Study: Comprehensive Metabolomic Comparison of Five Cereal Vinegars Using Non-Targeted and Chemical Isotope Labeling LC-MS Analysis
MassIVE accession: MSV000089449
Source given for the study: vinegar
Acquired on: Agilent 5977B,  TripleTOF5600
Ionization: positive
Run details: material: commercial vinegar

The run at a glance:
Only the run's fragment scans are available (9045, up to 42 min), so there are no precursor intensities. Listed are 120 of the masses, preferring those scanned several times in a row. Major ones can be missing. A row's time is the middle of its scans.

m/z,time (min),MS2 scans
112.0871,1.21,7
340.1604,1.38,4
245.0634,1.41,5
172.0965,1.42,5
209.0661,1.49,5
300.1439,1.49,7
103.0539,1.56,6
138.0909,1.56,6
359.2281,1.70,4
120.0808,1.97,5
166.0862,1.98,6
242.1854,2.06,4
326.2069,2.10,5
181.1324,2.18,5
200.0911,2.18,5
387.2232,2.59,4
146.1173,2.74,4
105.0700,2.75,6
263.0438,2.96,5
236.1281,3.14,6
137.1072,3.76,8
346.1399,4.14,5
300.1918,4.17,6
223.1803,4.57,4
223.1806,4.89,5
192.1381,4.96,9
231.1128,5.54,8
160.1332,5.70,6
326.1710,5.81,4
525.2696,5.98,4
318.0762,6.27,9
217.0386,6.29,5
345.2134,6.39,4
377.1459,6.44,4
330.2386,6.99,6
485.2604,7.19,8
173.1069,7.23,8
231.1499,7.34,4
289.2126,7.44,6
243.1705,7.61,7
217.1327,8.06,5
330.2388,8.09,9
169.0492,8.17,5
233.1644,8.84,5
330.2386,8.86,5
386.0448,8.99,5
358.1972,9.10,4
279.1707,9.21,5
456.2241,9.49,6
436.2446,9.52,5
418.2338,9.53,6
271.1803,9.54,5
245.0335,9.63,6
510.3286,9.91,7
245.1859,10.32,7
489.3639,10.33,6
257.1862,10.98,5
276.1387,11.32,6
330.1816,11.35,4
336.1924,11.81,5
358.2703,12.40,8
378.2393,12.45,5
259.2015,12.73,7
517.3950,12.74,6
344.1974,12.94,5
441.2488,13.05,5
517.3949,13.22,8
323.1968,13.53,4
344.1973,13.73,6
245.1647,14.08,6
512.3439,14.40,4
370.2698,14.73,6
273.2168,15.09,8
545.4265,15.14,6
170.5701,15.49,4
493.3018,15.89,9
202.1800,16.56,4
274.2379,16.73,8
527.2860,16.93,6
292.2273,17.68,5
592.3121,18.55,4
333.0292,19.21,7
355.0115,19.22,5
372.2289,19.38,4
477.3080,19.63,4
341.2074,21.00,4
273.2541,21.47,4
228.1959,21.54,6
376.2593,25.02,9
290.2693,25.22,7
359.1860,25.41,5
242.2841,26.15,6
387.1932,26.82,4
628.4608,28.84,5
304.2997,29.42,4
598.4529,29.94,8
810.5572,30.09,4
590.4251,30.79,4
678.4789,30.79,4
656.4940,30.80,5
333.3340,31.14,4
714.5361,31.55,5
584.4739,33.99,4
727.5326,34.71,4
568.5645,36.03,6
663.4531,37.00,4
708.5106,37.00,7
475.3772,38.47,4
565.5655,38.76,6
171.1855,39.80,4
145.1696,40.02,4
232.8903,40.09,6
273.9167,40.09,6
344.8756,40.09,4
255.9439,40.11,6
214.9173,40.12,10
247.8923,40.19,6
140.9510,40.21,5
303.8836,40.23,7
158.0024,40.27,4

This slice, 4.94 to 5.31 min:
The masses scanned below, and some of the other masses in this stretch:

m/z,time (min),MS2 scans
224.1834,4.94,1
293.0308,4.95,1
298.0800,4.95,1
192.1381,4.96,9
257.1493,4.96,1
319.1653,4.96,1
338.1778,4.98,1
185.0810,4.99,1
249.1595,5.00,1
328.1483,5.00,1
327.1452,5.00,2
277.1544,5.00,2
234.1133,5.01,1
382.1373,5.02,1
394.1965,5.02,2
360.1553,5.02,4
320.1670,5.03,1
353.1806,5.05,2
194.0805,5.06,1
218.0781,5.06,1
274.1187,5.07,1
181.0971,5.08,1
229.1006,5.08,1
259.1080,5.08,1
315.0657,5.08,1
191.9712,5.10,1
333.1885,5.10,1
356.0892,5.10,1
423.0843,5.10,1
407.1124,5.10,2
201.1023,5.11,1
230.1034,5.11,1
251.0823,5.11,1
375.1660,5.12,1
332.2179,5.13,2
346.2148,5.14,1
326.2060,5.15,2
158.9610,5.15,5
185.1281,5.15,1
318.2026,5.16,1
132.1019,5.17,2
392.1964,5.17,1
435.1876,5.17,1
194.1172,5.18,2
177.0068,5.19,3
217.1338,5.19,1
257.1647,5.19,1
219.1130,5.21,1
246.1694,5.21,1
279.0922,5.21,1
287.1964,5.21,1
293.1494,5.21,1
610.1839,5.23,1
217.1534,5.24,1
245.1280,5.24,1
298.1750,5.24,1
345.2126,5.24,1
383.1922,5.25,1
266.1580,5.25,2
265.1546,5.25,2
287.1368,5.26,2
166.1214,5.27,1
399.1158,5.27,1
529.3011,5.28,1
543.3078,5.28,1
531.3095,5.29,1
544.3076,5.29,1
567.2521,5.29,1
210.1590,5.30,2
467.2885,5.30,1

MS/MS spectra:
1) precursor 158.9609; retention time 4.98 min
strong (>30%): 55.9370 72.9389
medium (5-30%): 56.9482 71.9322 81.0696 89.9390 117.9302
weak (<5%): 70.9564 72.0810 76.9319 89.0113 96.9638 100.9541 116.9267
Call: Reads as inorganic or metal-containing ion.

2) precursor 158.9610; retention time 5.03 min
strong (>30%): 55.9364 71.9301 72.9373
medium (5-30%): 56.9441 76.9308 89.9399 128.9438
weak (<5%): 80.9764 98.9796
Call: Reads as inorganic or metal-containing ion.

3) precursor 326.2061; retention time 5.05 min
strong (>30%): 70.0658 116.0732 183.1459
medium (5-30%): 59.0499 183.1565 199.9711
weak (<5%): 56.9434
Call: By mass alone: 70.0658 C4H8N+, 59.0499 C3H7O+. Formula: undetermined. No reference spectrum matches.

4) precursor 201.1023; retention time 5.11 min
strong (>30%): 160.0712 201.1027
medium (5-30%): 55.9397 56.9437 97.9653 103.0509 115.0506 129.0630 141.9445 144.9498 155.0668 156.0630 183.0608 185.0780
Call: Tentative composition C12H13N2O+. Another ion of the same compound would help confirm this. Much of the strong signal is not assigned to this ion.

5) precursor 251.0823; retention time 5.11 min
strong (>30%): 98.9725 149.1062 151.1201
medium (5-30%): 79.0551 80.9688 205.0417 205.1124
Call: [M+Na]+ of C10H16N2O2S; a weak lead is cyclo(methionylpropyl), CSCCC1NC(=O)C2CCCN2C1=O or something close to it. Another ion of the same compound would help confirm this.
Peaks:
  79.0551 C6H7+
  149.1062 C7H14N2Na+
  151.1201 C7H16N2Na+
  205.0417 C8H10N2NaOS+

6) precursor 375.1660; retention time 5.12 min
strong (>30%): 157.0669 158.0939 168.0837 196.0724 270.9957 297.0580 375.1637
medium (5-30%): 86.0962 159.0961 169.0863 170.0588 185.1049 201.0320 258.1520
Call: By mass alone: 86.0962 C5H12N+. Formula: undetermined. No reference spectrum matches.

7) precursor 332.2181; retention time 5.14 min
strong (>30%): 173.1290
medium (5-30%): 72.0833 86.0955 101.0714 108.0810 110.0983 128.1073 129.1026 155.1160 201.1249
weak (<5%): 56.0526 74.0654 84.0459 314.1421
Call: Ion C15H30N3O5+, likely [M+H]+ of C15H29N3O5; structure open.
Ranked candidates for C15H29N3O5 [M+H]+:
  Thr-Val-Leu, CC(C)CC(NC(=O)C(NC(=O)C(N)C(C)O)C(C)C)C(=O)O 21%
  Thr-Val-Ile, CCC(C)C(NC(=O)C(NC(=O)C(N)C(C)O)C(C)C)C(=O)O 9%
  other 70%
Peaks:
  86.0955 C5H12N+
  101.0714 C4H9N2O+
  108.0810 C7H10N+
  128.1073 C7H14NO+
  129.1026 C6H13N2O+
  173.1290 C8H17N2O2+
  201.1249 C9H17N2O3+

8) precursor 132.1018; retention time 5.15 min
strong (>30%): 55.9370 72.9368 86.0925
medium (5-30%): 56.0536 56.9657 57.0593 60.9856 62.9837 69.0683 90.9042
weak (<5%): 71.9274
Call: The ion is C6H14NO2+. Possibly formed in the source. Much of the strong signal is not assigned to this ion.

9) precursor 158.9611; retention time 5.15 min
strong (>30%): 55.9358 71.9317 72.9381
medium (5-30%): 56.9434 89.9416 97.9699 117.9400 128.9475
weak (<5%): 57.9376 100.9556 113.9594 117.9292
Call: Reads as inorganic or metal-containing ion.

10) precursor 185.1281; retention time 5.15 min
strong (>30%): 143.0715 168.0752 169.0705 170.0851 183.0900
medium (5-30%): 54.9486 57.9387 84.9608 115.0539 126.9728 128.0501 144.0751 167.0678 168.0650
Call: Tentative composition C9H17N2O2+. Much of the strong signal is not assigned to this ion.

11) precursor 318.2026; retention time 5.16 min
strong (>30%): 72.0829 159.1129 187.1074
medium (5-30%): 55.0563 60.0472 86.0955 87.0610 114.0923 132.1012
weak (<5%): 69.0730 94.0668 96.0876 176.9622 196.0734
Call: Ion C14H28N3O5+, likely [M+H]+ of C14H27N3O5; structure open.
Ranked candidates for C14H27N3O5 [M+H]+:
  Ser-Val-Leu, CC(C)CC(NC(=O)C(NC(=O)C(N)CO)C(C)C)C(=O)O 7%
  Ser-Val-Ile, CCC(C)C(NC(=O)C(NC(=O)C(N)CO)C(C)C)C(=O)O 7%
  other 86%
Peaks:
  86.0955 C5H12N+
  114.0923 C6H12NO+
  132.1012 C6H14NO2+
  159.1129 C7H15N2O2+
  187.1074 C8H15N2O3+

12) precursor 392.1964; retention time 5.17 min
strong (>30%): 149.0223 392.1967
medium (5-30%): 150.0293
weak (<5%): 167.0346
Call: Tentative composition C23H26N3O3+.
Peaks:
  150.0293 C6H4N3O2+
  392.1967 C23H26N3O3+ (precursor)

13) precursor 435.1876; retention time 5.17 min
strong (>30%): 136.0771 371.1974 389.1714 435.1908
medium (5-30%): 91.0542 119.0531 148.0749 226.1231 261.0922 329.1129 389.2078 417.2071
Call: By mass alone: 136.0771 C8H10NO+, 91.0542 C7H7+. Formula: undetermined. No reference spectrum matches.

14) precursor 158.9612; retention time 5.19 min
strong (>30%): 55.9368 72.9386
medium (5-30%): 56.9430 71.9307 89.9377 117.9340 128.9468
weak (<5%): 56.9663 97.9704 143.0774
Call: Reads as inorganic or metal-containing ion.

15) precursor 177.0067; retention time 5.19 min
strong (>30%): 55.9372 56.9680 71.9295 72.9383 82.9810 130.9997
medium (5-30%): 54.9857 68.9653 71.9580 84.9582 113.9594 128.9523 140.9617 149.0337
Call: Reads as inorganic or metal-containing ion.

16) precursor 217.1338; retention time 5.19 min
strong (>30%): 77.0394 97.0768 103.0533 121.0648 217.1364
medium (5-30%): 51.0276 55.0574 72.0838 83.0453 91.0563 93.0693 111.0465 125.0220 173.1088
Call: Ion C13H17N2O+, likely [M+H]+ of C13H16N2O; structure open.
Peaks:
  77.0394 C6H5+
  93.0693 C7H9+
  97.0768 C5H9N2+
  103.0533 C8H7+
  121.0648 C8H9O+
  173.1088 C11H13N2+
  217.1364 C13H17N2O+ (precursor)

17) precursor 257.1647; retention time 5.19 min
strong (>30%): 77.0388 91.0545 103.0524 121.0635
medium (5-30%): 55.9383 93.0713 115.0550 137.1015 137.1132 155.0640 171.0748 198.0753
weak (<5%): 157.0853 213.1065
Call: By mass alone: 115.0550 C9H7+, 91.0545 C7H7+, 77.0388 C6H5+. Formula: undetermined. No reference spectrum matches.

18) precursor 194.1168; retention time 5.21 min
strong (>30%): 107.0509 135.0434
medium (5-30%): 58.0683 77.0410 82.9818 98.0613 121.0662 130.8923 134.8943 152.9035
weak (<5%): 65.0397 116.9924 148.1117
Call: Tentative composition C11H16NO2+. The call may need more than this one scan. Much of the strong signal is not assigned to this ion.

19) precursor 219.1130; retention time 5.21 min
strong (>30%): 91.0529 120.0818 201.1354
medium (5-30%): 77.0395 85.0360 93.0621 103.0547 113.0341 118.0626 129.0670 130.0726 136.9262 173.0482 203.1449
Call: Ion C12H15N2O2+, likely [M+H]+ of C12H14N2O2; structure open.
Peaks:
  77.0395 C6H5+
  103.0547 C8H7+
  113.0341 C4H5N2O2+
  120.0818 C8H10N+
  129.0670 C5H9N2O2+
  173.0482 C10H7NO2+•

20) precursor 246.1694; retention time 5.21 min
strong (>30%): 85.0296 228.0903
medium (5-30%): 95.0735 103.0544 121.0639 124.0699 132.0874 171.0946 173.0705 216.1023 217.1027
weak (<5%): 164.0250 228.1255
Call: Tentative composition C12H24NO4+.
Peaks:
  85.0296 C4H5O2+
  103.0544 C8H7+
  121.0639 C8H9O+

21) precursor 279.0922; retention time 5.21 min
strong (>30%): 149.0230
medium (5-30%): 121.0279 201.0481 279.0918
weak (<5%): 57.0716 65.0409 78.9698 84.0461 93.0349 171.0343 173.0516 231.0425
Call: The ion is C18H16OP+. Much of the strong signal is not assigned to this ion.

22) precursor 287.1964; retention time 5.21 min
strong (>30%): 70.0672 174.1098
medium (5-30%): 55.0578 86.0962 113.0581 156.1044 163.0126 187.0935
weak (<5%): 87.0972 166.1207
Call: Tentative composition C14H27N2O4+. Another ion of the same compound would help confirm this. Much of the strong signal is not assigned to this ion.

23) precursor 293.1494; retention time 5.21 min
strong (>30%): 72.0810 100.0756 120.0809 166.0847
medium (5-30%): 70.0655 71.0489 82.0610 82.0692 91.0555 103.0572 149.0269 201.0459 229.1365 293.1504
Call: Ion C15H21N2O4+, likely [M+H]+ of C15H20N2O4; structure open.
Ranked candidates for C15H20N2O4 [M+H]+:
  CC(=O)C(C)C(N)C(=O)NC(Cc1ccccc1)C(=O)O (in silico) 4%
  CC(C)C(NC=O)C(=O)NC(Cc1ccccc1)C(=O)O (in silico) 4%
  CCC(NC(C)=O)C(=O)NC(Cc1ccccc1)C(=O)O (in silico) 3%
  CC(C)C(=O)NCC(=O)NC(Cc1ccccc1)C(=O)O (in silico) 3%
  other 86%
Peaks:
  70.0655 C4H8N+
  71.0489 C4H7O+
  72.0810 C4H10N+
  91.0555 C7H7+
  100.0756 C5H10NO+
  120.0809 C8H10N+
  293.1504 C15H21N2O4+ (precursor)

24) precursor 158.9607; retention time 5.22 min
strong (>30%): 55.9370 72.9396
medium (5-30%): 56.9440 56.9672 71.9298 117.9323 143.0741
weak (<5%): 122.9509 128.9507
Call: Reads as inorganic or metal-containing ion.

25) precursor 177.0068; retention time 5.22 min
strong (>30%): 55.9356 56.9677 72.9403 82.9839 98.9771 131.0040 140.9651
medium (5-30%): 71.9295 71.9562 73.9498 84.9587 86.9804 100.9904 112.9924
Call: Reads as inorganic or metal-containing ion.

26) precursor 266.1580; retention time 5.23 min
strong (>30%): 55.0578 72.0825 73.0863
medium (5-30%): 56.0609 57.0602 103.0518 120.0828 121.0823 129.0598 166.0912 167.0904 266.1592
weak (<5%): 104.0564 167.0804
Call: Tentative composition C14H21N2O3+. What was isolated is the M+1 isotope of that ion.

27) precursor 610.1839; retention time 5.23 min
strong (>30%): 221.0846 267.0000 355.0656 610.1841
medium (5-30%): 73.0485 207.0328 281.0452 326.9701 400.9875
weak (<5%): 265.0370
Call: Reads as siloxane background ion.

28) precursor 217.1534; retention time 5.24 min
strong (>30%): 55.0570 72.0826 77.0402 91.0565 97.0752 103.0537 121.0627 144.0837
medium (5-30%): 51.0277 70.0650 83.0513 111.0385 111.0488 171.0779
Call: By mass alone: 70.0650 C4H8N+. Formula: undetermined. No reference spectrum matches.

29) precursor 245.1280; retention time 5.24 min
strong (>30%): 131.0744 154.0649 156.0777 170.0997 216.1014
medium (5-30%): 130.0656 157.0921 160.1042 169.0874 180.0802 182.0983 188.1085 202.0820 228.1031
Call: Ion C14H17N2O2+, likely [M+H]+ of C14H16N2O2; structure open.

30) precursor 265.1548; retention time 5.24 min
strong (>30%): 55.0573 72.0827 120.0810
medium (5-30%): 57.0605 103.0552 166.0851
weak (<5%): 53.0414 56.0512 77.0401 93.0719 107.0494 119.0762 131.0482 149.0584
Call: Tentative composition C14H21N2O3+. Another ion of the same compound would help confirm this. Much of the strong signal is not assigned to this ion.

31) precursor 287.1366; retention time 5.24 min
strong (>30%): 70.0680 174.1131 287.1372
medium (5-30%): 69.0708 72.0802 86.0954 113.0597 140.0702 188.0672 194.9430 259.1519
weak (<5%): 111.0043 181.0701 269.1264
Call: Ion C14H20N2NaO3+, likely [M+Na]+ of C14H20N2O3; structure open.
Ranked candidates for C14H20N2O3 [M+Na]+:
  Valylphenylalanine, CC(C)C(N)C(=O)NC(Cc1ccccc1)C(=O)O 21%
  Phenylalanylvaline, CC(C)C(NC(=O)C(N)Cc1ccccc1)C(=O)O 6%
  CC(C)C(NC(=O)CNCc1ccccc1)C(=O)O 3%
  other 70%
Peaks:
  69.0708 C5H9+
  72.0802 C4H10N+
  113.0597 C6H9O2+
  140.0702 C7H10NO2+
  174.1131 C8H16NO3+
  188.0672 C9H11NNaO2+
  287.1372 C14H20N2NaO3+ (precursor)

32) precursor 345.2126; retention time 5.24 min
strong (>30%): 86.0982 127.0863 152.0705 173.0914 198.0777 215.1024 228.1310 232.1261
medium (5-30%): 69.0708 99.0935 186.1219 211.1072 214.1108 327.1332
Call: The ion is C15H29N4O5+. Class: Polypeptides.
Peaks:
  69.0708 C5H9+
  127.0863 C6H11N2O+
  152.0705 C8H10NO2+
  173.0914 C7H13N2O3+
  198.0777 C9H12NO4+
  211.1072 C10H15N2O3+
  214.1108 C13H14N2O+•
  215.1024 C9H15N2O4+

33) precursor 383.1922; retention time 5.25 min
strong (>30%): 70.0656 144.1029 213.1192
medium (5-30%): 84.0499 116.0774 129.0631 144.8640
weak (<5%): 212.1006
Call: Ion C17H27N4O6+, likely [M+H]+ of C17H26N4O6; structure open.
Ranked candidates for C17H26N4O6 [M+H]+:
  CCOC(=O)C1CCCN1C(=O)C(CCC(N)=O)NC(=O)C1CCC(=O)N1 (in silico) 21%
  other 79%
Peaks:
  70.0656 C4H8N+
  144.1029 C7H14NO2+
  213.1192 C5H17N4O5+

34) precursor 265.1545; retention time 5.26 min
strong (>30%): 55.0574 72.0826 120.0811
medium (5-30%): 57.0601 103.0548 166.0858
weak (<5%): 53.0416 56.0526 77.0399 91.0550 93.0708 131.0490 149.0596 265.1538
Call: Tentative composition C14H21N2O3+. Another ion of the same compound would help confirm this. Much of the strong signal is not assigned to this ion.

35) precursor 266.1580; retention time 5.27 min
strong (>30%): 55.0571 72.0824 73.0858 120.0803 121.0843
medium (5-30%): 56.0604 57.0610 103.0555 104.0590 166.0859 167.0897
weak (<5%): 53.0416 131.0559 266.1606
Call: Tentative composition C14H21N2O3+. What was isolated is the M+1 isotope of that ion.

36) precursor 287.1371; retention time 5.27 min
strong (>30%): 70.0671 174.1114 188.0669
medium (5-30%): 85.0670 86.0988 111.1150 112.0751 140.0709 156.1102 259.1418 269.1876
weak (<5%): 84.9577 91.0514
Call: The ion is C14H20N2NaO3+. Another ion of the same compound would help confirm this.

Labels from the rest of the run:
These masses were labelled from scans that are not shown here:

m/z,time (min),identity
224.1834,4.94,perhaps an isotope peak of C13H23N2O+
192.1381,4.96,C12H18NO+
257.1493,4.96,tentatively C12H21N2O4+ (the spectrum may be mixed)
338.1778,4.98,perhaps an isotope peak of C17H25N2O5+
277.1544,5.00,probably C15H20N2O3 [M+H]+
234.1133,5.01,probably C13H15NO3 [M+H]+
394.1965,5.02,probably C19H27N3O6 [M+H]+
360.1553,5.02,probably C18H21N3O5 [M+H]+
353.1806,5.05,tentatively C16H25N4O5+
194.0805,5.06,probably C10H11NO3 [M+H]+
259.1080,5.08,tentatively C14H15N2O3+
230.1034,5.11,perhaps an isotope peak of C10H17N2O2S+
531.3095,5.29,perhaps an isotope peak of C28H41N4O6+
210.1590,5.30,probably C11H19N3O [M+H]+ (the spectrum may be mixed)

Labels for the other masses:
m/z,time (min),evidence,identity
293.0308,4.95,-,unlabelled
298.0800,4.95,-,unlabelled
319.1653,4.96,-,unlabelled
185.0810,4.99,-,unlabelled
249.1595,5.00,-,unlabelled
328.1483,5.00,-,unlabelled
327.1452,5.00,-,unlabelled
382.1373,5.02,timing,probably [M+Na]+ of the molecule that gives 360.1553 (C18H21N3O5)
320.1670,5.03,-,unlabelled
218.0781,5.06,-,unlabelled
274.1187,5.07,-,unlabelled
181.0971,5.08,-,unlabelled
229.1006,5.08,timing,probably [M+H]+ of the molecule that gives 251.0823 (tentatively cyclo(methionylpropyl) or an isomer)
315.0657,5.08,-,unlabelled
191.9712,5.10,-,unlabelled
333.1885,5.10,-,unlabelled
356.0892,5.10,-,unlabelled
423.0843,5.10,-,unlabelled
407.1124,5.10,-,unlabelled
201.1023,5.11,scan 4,tentatively C12H13N2O+ (the spectrum may be mixed)
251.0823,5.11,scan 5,"tentatively cyclo(methionylpropyl) or an isomer, C10H16N2O2S [M+Na]+"
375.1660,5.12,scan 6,unlabelled
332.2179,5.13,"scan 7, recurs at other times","probably C15H29N3O5 [M+H]+ (perhaps background, or a peak's tail)"
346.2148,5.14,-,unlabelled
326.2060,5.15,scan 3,unlabelled
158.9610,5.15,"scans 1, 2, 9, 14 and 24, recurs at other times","probably an inorganic or metal-containing ion (perhaps background, or a peak's tail)"
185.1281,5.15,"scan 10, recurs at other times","tentatively C9H17N2O2+ (the spectrum may be mixed) (perhaps background, or a peak's tail)"
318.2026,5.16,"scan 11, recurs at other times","probably C14H27N3O5 [M+H]+ (perhaps background, or a peak's tail)"
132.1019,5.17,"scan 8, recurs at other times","probably C6H14NO2+ (the spectrum may be mixed) (perhaps background, or a peak's tail)"
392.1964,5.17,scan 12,tentatively C23H26N3O3+
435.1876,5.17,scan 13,unlabelled
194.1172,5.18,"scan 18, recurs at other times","tentatively C11H16NO2+ (the spectrum may be mixed) (perhaps background, or a peak's tail)"
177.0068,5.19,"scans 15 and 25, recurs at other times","probably an inorganic or metal-containing ion (perhaps background, or a peak's tail)"
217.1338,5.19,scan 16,probably C13H16N2O [M+H]+
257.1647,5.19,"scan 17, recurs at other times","unlabelled (perhaps background, or a peak's tail)"
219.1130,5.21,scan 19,probably C12H14N2O2 [M+H]+
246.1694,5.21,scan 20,tentatively C12H24NO4+
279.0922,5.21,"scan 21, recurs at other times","probably C18H16OP+ (the spectrum may be mixed) (perhaps background, or a peak's tail)"
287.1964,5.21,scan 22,tentatively C14H27N2O4+ (the spectrum may be mixed)
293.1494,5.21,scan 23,probably C15H20N2O4 [M+H]+
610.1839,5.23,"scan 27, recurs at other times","probably a siloxane background ion (perhaps background, or a peak's tail)"
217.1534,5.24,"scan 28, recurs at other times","unlabelled (perhaps background, or a peak's tail)"
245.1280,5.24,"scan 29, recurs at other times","probably C14H16N2O2 [M+H]+ (perhaps background, or a peak's tail)"
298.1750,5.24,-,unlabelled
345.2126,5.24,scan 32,C15H29N4O5+
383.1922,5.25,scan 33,probably C17H26N4O6 [M+H]+
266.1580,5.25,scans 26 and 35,perhaps an isotope peak of C14H21N2O3+
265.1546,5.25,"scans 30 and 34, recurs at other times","tentatively C14H21N2O3+ (the spectrum may be mixed) (perhaps background, or a peak's tail)"
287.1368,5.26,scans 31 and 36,probably C14H20N2O3 [M+Na]+
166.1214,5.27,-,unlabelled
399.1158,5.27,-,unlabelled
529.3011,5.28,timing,probably [2M+H]+ of the molecule that gives 287.1368 (C14H20N2O3)
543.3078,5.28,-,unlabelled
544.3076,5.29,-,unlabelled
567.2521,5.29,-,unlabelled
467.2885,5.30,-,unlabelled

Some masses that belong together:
- At 5.02 min, 2 masses probably come from one molecule, C18H21N3O5: 360.1553 [M+H]+ and 382.1373 [M+Na]+.
- At 5.11 min, 2 masses probably come from one molecule, tentatively cyclo(methionylpropyl) or an isomer (C10H16N2O2S): 251.0823 [M+Na]+ and 229.1006 [M+H]+.
- At 5.26 min, 2 masses probably come from one molecule, C14H20N2O3: 287.1368 [M+Na]+ and 529.3011 [2M+H]+.